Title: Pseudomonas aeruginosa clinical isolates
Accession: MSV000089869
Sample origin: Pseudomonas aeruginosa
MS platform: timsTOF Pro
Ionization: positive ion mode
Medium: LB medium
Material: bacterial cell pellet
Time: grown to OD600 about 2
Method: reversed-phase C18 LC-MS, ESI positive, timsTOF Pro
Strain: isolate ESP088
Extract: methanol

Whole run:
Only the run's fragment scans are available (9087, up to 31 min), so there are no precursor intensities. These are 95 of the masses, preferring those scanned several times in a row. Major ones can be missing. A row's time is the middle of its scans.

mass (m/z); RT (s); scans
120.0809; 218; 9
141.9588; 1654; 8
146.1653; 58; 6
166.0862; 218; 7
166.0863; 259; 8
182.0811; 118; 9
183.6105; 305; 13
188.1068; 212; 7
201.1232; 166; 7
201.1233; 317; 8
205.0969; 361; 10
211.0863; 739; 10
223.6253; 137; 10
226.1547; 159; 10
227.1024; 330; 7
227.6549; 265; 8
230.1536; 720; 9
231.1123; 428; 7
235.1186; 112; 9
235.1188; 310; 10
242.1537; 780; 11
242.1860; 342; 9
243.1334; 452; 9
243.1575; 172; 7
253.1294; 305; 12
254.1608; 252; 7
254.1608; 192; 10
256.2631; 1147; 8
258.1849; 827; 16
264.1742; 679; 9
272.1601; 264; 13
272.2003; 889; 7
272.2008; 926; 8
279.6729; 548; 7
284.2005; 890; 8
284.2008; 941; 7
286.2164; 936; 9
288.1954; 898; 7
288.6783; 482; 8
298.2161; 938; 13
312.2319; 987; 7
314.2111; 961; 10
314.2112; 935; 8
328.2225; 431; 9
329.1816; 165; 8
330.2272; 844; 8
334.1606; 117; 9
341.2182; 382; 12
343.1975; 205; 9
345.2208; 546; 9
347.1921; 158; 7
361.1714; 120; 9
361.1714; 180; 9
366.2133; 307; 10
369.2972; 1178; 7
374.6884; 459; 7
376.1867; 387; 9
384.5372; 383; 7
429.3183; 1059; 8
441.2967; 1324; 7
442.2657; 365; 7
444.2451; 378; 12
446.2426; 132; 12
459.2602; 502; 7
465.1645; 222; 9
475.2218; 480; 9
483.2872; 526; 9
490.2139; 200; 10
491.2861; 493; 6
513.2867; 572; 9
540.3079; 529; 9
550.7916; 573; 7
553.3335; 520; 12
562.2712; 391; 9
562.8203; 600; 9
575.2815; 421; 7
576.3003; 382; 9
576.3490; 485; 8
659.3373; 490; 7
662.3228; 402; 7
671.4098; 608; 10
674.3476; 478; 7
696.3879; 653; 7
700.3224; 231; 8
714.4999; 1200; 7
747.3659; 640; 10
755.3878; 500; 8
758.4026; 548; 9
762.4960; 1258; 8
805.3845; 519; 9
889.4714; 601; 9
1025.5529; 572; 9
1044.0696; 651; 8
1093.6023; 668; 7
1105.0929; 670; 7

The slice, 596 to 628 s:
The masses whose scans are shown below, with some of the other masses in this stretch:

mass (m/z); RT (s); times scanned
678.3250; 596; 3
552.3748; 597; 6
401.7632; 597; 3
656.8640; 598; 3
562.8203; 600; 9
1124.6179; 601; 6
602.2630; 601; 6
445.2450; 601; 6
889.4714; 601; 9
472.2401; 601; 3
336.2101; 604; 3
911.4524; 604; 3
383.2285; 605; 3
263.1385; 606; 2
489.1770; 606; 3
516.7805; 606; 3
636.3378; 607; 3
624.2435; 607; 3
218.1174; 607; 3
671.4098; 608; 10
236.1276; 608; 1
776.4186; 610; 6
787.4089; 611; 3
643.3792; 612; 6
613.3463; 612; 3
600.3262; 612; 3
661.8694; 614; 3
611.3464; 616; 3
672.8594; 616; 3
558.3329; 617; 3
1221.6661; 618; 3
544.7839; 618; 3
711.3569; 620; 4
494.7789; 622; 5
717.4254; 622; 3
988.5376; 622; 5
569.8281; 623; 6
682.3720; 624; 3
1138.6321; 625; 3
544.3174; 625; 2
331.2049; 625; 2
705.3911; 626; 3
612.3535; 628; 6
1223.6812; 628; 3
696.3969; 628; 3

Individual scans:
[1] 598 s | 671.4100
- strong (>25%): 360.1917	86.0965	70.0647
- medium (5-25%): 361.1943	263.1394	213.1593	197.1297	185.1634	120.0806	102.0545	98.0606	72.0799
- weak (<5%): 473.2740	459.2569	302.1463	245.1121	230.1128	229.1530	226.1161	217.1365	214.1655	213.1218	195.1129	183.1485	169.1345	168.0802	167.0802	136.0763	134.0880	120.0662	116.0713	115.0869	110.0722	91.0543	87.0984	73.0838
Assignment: Likely formula C35H54N6O7 ([M+H]+, ion C35H55N6O7+). Estimated probability 0.90. Class: Polypeptides.
Assigned peaks: 70.0647 = C4H8N+; 72.0799 = C4H10N+; 86.0965 = C5H12N+; 98.0606 = C5H8NO+; 102.0545 = C4H8NO2+; 110.0722 = C5H8N3+; 116.0713 = C5H10NO2+; 120.0806 = C8H10N+; 169.1345 = C9H17N2O+; 213.1593 = C11H21N2O2+; 263.1394 = C14H19N2O3+; 360.1917 = C19H26N3O4+; 459.2569 = C19H35N6O7+

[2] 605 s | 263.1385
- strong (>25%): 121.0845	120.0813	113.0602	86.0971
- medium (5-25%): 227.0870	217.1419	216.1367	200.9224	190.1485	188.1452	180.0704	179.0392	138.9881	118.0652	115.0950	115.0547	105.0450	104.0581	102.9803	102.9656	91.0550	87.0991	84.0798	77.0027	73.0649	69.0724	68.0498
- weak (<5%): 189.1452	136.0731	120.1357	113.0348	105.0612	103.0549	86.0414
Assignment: Composition C14H19N2O3+; not identified further. Estimated probability 0.95. Class: Carboxylic acids and derivatives.
Assigned peaks: 68.0498 = C4H6N+; 73.0649 = C4H9O+; 86.0971 = C5H12N+; 91.0550 = C7H7+; 103.0549 = C8H7+; 105.0450 = C6H5N2+; 113.0348 = C4H5N2O2+; 113.0602 = C6H9O2+; 115.0547 = C9H7+; 118.0652 = C8H8N+; 120.0813 = C8H10N+

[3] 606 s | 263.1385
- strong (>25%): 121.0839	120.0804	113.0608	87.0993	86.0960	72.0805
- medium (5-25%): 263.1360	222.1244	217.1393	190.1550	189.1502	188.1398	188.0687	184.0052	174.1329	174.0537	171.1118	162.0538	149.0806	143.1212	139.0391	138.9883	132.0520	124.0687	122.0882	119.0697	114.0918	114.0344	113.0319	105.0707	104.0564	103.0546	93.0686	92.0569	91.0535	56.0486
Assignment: Composition C14H19N2O3+; not identified further. Estimated probability 0.96. Class: Carboxylic acids and derivatives.
Assigned peaks: 56.0486 = C3H6N+; 72.0805 = C4H10N+; 86.0960 = C5H12N+; 91.0535 = C7H7+; 103.0546 = C8H7+; 105.0707 = C8H9+; 114.0918 = C6H12NO+; 119.0697 = C5H11O3+; 120.0804 = C8H10N+; 139.0391 = C7H7O3+

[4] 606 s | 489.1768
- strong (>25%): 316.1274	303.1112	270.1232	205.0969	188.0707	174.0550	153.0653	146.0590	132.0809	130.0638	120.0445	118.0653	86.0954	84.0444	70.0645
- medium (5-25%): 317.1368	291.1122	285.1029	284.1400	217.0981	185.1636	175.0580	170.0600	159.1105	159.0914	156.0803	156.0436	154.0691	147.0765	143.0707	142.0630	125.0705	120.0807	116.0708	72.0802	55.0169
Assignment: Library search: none. No confident formula. Low-mass fragments fit 159.0914 C10H11N2+, 156.0803 C11H10N+, 147.0765 C5H11N2O3+, 143.0707 C7H11O3+, 132.0809 C9H10N+, 120.0807 C8H10N+, 118.0653 C8H8N+, 116.0708 C5H10NO2+, 84.0444 C4H6NO+, 72.0802 C4H10N+, 70.0645 C4H8N+. Commonly read as 159.0914 (tryptophan immonium), 120.0807 (phenylalanine immonium), 84.0444 (glutamate or glutamine fragment), though other structures fit.

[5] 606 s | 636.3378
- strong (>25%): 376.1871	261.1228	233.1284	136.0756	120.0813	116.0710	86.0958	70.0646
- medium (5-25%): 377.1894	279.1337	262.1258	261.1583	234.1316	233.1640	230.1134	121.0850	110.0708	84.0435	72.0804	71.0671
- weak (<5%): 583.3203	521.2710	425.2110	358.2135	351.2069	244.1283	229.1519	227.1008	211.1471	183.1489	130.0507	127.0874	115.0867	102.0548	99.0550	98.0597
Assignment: Likely formula C34H45N5O7 ([M+H]+, ion C34H46N5O7+). Estimated probability 0.96.
Assigned peaks: 70.0646 = C4H8N+; 72.0804 = C4H10N+; 86.0958 = C5H12N+; 110.0708 = C5H8N3+; 116.0710 = C5H10NO2+; 120.0813 = C8H10N+; 136.0756 = C8H10NO+; 230.1134 = C9H16N3O4+; 233.1284 = C13H17N2O2+; 233.1640 = C14H21N2O+; 244.1283 = C10H18N3O4+; 261.1228 = C14H17N2O3+; 279.1337 = C14H19N2O4+; 376.1871 = C19H26N3O5+
Ranked candidates for C34H45N5O7 [M+H]+: 0.07 CCC(C)C(NC(=O)C(N)Cc1ccccc1)C(=O)N1CCCC1C(=O)NC(Cc1ccc(O)cc1)C(=O)N1CCCC1C(=O)O (in silico); 0.03 CC(C)CC(NC(=O)C(N)Cc1ccccc1)C(=O)N1CCCC1C(=O)NC(Cc1ccc(O)cc1)C(=O)N1CCCC1C(=O)O (in silico); 0.90 none of these

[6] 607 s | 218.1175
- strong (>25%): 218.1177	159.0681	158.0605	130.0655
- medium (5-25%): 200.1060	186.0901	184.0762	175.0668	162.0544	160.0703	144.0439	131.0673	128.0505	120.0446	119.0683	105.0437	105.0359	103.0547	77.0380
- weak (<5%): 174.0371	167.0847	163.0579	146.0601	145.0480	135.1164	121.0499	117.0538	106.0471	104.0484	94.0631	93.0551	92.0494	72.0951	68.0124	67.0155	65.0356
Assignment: Likely formula C13H15NO2 ([M+H]+, ion C13H16NO2+). Estimated probability 0.96. Class: Quinolines and derivatives.
Assigned peaks: 68.0124 = C3H2NO+; 77.0380 = C6H5+; 92.0494 = C6H6N+; 103.0547 = C8H7+; 120.0446 = C7H6NO+; 128.0505 = C9H6N+; 130.0655 = C9H8N+; 135.1164 = C10H15+; 144.0439 = C9H6NO+; 146.0601 = C9H8NO+; 158.0605 = C10H8NO+; 159.0681 = C10H9NO+•; 162.0544 = C9H8NO2+; 184.0762 = C12H10NO+; 218.1177 = C13H16NO2+ precursor
Ranked candidates for C13H15NO2 [M+H]+: 0.06 CC(C)Cc1cc(=O)c2ccccc2n1O (in silico); 0.05 2-butyl-1-hydroxyquinolin-4-one, CCCCc1cc(=O)c2ccccc2n1O; 0.04 3-butyl-4-hydroxyquinolin-2(1H)-one, CCCCc1c(O)c2ccccc2[nH]c1=O; 0.85 none of these

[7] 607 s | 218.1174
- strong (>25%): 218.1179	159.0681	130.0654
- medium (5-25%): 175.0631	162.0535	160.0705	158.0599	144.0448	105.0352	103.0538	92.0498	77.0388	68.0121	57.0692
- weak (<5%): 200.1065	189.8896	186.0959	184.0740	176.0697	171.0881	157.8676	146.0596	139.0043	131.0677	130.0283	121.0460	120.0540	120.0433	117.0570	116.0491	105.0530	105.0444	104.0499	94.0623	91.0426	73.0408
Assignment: Likely formula C13H15NO2 ([M+H]+, ion C13H16NO2+). Estimated probability 0.97. Class: Quinolines and derivatives.
Assigned peaks: 57.0692 = C4H9+; 77.0388 = C6H5+; 92.0498 = C6H6N+; 103.0538 = C8H7+; 116.0491 = C8H6N+; 130.0654 = C9H8N+; 144.0448 = C9H6NO+; 146.0596 = C9H8NO+; 158.0599 = C10H8NO+; 159.0681 = C10H9NO+•; 175.0631 = C10H9NO2+•; 218.1179 = C13H16NO2+ precursor
Ranked candidates for C13H15NO2 [M+H]+: 0.06 CC(C)Cc1cc(=O)c2ccccc2n1O (in silico); 0.05 2-butyl-1-hydroxyquinolin-4-one, CCCCc1cc(=O)c2ccccc2n1O; 0.04 3-butyl-4-hydroxyquinolin-2(1H)-one, CCCCc1c(O)c2ccccc2[nH]c1=O; 0.85 none of these

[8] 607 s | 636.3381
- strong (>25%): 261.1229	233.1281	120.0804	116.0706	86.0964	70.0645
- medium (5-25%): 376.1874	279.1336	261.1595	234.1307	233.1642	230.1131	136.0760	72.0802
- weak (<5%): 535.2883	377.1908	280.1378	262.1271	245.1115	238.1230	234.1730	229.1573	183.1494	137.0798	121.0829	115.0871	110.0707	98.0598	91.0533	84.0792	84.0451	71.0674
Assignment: Likely formula C34H45N5O7 ([M+H]+, ion C34H46N5O7+). Estimated probability 0.96.
Assigned peaks: 70.0645 = C4H8N+; 72.0802 = C4H10N+; 86.0964 = C5H12N+; 110.0707 = C5H8N3+; 116.0706 = C5H10NO2+; 120.0804 = C8H10N+; 136.0760 = C8H10NO+; 230.1131 = C9H16N3O4+; 233.1281 = C13H17N2O2+; 233.1642 = C14H21N2O+; 261.1229 = C14H17N2O3+; 261.1595 = C15H21N2O2+; 279.1336 = C14H19N2O4+; 376.1874 = C19H26N3O5+
Ranked candidates for C34H45N5O7 [M+H]+: 0.07 CCC(C)C(NC(=O)C(N)Cc1ccccc1)C(=O)N1CCCC1C(=O)NC(Cc1ccc(O)cc1)C(=O)N1CCCC1C(=O)O (in silico); 0.03 CC(C)CC(NC(=O)C(N)Cc1ccccc1)C(=O)N1CCCC1C(=O)NC(Cc1ccc(O)cc1)C(=O)N1CCCC1C(=O)O (in silico); 0.90 none of these

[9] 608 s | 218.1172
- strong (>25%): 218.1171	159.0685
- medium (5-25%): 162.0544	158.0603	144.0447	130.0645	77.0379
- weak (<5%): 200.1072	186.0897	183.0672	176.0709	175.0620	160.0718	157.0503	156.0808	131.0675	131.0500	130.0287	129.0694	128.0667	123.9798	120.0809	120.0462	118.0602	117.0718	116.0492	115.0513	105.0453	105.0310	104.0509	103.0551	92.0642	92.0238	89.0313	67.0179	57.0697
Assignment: Likely formula C13H15NO2 ([M+H]+, ion C13H16NO2+). Estimated probability 0.97. Class: Quinolines and derivatives.
Assigned peaks: 57.0697 = C4H9+; 77.0379 = C6H5+; 103.0551 = C8H7+; 116.0492 = C8H6N+; 120.0809 = C8H10N+; 129.0694 = C10H9+; 130.0645 = C9H8N+; 131.0500 = C9H7O+; 144.0447 = C9H6NO+; 158.0603 = C10H8NO+; 159.0685 = C10H9NO+•; 162.0544 = C9H8NO2+; 176.0709 = C10H10NO2+; 200.1072 = C13H14NO+; 218.1171 = C13H16NO2+ precursor
Ranked candidates for C13H15NO2 [M+H]+: 0.06 CC(C)Cc1cc(=O)c2ccccc2n1O (in silico); 0.05 2-butyl-1-hydroxyquinolin-4-one, CCCCc1cc(=O)c2ccccc2n1O; 0.04 3-butyl-4-hydroxyquinolin-2(1H)-one, CCCCc1c(O)c2ccccc2[nH]c1=O; 0.85 none of these

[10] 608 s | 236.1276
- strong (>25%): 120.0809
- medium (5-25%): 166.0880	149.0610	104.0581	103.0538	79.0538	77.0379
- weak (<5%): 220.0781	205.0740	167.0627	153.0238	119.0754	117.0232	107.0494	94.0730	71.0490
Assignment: Composition C13H18NO3+; not identified further. This ion alone may not settle the call. Estimated probability 0.94.
Assigned peaks: 77.0379 = C6H5+; 79.0538 = C6H7+; 103.0538 = C8H7+; 120.0809 = C8H10N+

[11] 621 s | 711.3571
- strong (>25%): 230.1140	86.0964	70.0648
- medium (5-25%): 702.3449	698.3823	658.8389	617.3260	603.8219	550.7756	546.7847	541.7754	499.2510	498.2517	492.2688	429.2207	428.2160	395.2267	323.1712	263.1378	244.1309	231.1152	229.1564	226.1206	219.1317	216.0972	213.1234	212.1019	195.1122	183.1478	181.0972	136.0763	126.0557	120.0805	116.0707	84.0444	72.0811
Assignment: Best formula C39H44F2N8O3 as [M+H]+; not identified further.
Assigned peaks: 70.0648 = C4H8N+; 72.0811 = C4H10N+; 84.0444 = C4H6NO+; 86.0964 = C5H12N+; 116.0707 = C5H10NO2+; 120.0805 = C8H10N+; 181.0972 = C9H13N2O2+; 213.1234 = C10H17N2O3+; 226.1206 = C8H13FN7+; 229.1564 = C9H18FN6+; 230.1140 = C10H12N7+; 323.1712 = C13H21N7O3+•; 395.2267 = C20H29F2N4O2+; 498.2517 = C29H32N5O3+; 617.3260 = C37H41N6O3+

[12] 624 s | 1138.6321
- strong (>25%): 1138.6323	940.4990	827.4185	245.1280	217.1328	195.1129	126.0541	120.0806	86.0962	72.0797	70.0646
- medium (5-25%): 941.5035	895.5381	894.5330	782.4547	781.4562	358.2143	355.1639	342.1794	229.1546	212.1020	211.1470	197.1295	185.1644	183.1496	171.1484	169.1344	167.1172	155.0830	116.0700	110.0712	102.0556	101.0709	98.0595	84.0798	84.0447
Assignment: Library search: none. No confident formula. Low-mass fragments fit 169.1344 C9H17N2O+, 120.0806 C8H10N+, 116.0700 C5H10NO2+, 110.0712 C5H8N3+, 102.0556 C4H8NO2+, 101.0709 C4H9N2O+, 86.0962 C5H12N+, 84.0447 C4H6NO+, 70.0646 C4H8N+. Commonly read as 120.0806 (phenylalanine immonium), 86.0962 (leucine or isoleucine immonium), 70.0646 (proline immonium), though other structures fit.

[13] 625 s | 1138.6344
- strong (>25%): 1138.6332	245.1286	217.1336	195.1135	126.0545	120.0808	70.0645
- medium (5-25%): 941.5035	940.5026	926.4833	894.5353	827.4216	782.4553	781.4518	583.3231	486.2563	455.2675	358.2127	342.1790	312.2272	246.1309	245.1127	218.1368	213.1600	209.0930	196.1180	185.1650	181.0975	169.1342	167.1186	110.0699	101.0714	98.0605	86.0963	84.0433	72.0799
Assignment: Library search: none. No confident formula. Low-mass fragments fit 169.1342 C9H17N2O+, 167.1186 C9H15N2O+, 120.0808 C8H10N+, 101.0714 C4H9N2O+, 98.0605 C5H8NO+, 86.0963 C5H12N+, 70.0645 C4H8N+. Commonly read as 120.0808 (phenylalanine immonium), 86.0963 (leucine or isoleucine immonium), 70.0645 (proline immonium), though other structures fit.

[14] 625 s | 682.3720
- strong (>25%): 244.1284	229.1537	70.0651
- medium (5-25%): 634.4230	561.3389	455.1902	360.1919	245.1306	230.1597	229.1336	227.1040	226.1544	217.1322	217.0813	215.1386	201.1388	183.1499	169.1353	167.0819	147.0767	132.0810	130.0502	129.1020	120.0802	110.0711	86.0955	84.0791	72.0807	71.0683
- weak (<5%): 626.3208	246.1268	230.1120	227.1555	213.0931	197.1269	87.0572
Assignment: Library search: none. No confident formula. Low-mass fragments fit 167.0819 C8H11N2O2+, 147.0767 C5H11N2O3+, 132.0810 C9H10N+, 130.0502 C5H8NO3+, 120.0802 C8H10N+, 110.0711 C5H8N3+, 72.0807 C4H10N+, 70.0651 C4H8N+. Commonly read as 70.0651 (proline immonium), though other structures fit.

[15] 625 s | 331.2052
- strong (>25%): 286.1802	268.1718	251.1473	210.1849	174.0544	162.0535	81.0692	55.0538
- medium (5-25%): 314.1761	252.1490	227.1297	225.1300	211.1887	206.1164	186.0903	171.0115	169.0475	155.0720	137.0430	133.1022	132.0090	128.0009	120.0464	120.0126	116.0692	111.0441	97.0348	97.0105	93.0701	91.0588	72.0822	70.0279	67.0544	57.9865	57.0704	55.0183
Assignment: Composition C16H31N2O3S+; not identified further. Estimated probability 0.93. Class: Carboxylic acids and derivatives. A better scan would help confirm this.
Assigned peaks: 55.0183 = C3H3O+; 55.0538 = C4H7+; 57.0704 = C4H9+; 67.0544 = C5H7+; 70.0279 = C3H4NO+; 81.0692 = C6H9+; 93.0701 = C7H9+; 97.0105 = C5H5S+; 111.0441 = C6H7O2+; 133.1022 = C10H13+; 137.0430 = C8H9S+; 171.0115 = C7H7O3S+; 210.1849 = C13H24NO+; 225.1300 = C13H21OS+; 251.1473 = C15H23OS+; 268.1718 = C15H26NOS+

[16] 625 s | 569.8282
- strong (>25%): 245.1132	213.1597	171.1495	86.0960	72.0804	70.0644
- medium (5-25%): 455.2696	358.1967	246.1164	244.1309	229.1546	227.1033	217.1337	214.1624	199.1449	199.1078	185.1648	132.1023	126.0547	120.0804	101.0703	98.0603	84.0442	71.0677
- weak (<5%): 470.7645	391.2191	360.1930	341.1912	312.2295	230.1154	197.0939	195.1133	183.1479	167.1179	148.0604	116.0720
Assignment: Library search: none. No confident formula. Low-mass fragments fit 171.1495 C9H19N2O+, 132.1023 C6H14NO2+, 120.0804 C8H10N+, 101.0703 C4H9N2O+, 98.0603 C5H8NO+, 86.0960 C5H12N+, 84.0442 C4H6NO+, 72.0804 C4H10N+, 70.0644 C4H8N+. Commonly read as 120.0804 (phenylalanine immonium), 86.0960 (leucine or isoleucine immonium), 70.0644 (proline immonium), though other structures fit.

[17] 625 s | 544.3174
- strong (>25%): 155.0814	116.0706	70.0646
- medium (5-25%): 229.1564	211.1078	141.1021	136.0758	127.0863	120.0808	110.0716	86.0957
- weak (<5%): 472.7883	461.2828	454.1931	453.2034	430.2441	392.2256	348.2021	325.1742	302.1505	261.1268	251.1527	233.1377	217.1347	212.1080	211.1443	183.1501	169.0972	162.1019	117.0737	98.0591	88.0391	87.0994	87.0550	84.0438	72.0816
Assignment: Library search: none. No confident formula. Low-mass fragments fit 136.0758 C8H10NO+, 120.0808 C8H10N+, 116.0706 C5H10NO2+, 70.0646 C4H8N+. Commonly read as 70.0646 (proline immonium), though other structures fit.

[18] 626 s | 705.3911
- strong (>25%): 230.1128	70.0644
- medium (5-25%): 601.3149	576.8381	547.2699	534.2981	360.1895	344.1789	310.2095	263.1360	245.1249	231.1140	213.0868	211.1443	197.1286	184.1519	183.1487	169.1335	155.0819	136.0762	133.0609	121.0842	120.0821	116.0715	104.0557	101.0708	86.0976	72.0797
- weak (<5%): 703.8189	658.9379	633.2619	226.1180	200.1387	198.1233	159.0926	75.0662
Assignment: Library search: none. No confident formula. Low-mass fragments fit 155.0819 C7H11N2O2+, 136.0762 C8H10NO+, 101.0708 C4H9N2O+, 70.0644 C4H8N+. Commonly read as 70.0644 (proline immonium), though other structures fit.

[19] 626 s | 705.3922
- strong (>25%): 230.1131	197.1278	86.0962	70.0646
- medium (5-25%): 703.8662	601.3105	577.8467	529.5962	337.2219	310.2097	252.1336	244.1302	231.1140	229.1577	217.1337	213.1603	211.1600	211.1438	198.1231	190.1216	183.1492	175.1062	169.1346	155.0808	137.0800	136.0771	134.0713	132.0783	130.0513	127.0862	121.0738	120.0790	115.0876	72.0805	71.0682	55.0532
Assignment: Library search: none. No confident formula. Low-mass fragments fit 134.0713 C7H8N3+, 86.0962 C5H12N+, 72.0805 C4H10N+, 70.0646 C4H8N+. Commonly read as 86.0962 (leucine or isoleucine immonium), 70.0646 (proline immonium), though other structures fit.

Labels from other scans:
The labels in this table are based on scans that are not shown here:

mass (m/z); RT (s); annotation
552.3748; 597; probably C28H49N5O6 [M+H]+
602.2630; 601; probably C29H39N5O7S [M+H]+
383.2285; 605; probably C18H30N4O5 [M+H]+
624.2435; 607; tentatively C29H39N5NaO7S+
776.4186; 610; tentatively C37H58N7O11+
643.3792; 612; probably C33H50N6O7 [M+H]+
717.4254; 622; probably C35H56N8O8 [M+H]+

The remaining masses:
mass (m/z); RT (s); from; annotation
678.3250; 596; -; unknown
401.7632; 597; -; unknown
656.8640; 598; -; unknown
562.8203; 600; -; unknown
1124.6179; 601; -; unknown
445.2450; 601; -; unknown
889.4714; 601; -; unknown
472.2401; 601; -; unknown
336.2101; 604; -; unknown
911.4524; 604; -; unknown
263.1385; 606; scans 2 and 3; C14H19N2O3+
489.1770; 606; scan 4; unknown
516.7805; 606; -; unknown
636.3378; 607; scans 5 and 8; probably C34H45N5O7 [M+H]+
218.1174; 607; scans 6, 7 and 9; probably C13H15NO2 [M+H]+
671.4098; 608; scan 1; probably C35H54N6O7 [M+H]+
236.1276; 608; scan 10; probably C13H18NO3+
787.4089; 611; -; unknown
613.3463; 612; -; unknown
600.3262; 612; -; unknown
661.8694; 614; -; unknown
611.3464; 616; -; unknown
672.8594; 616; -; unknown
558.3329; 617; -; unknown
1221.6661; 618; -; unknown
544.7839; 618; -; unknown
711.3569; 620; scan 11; probably C39H44F2N8O3 [M+H]+
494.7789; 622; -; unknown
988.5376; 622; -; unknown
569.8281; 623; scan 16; unknown
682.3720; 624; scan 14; unknown
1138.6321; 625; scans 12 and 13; unknown
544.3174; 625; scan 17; unknown
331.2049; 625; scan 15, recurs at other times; probably C16H31N2O3S+ (perhaps background, or a peak's tail)
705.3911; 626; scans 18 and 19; unknown
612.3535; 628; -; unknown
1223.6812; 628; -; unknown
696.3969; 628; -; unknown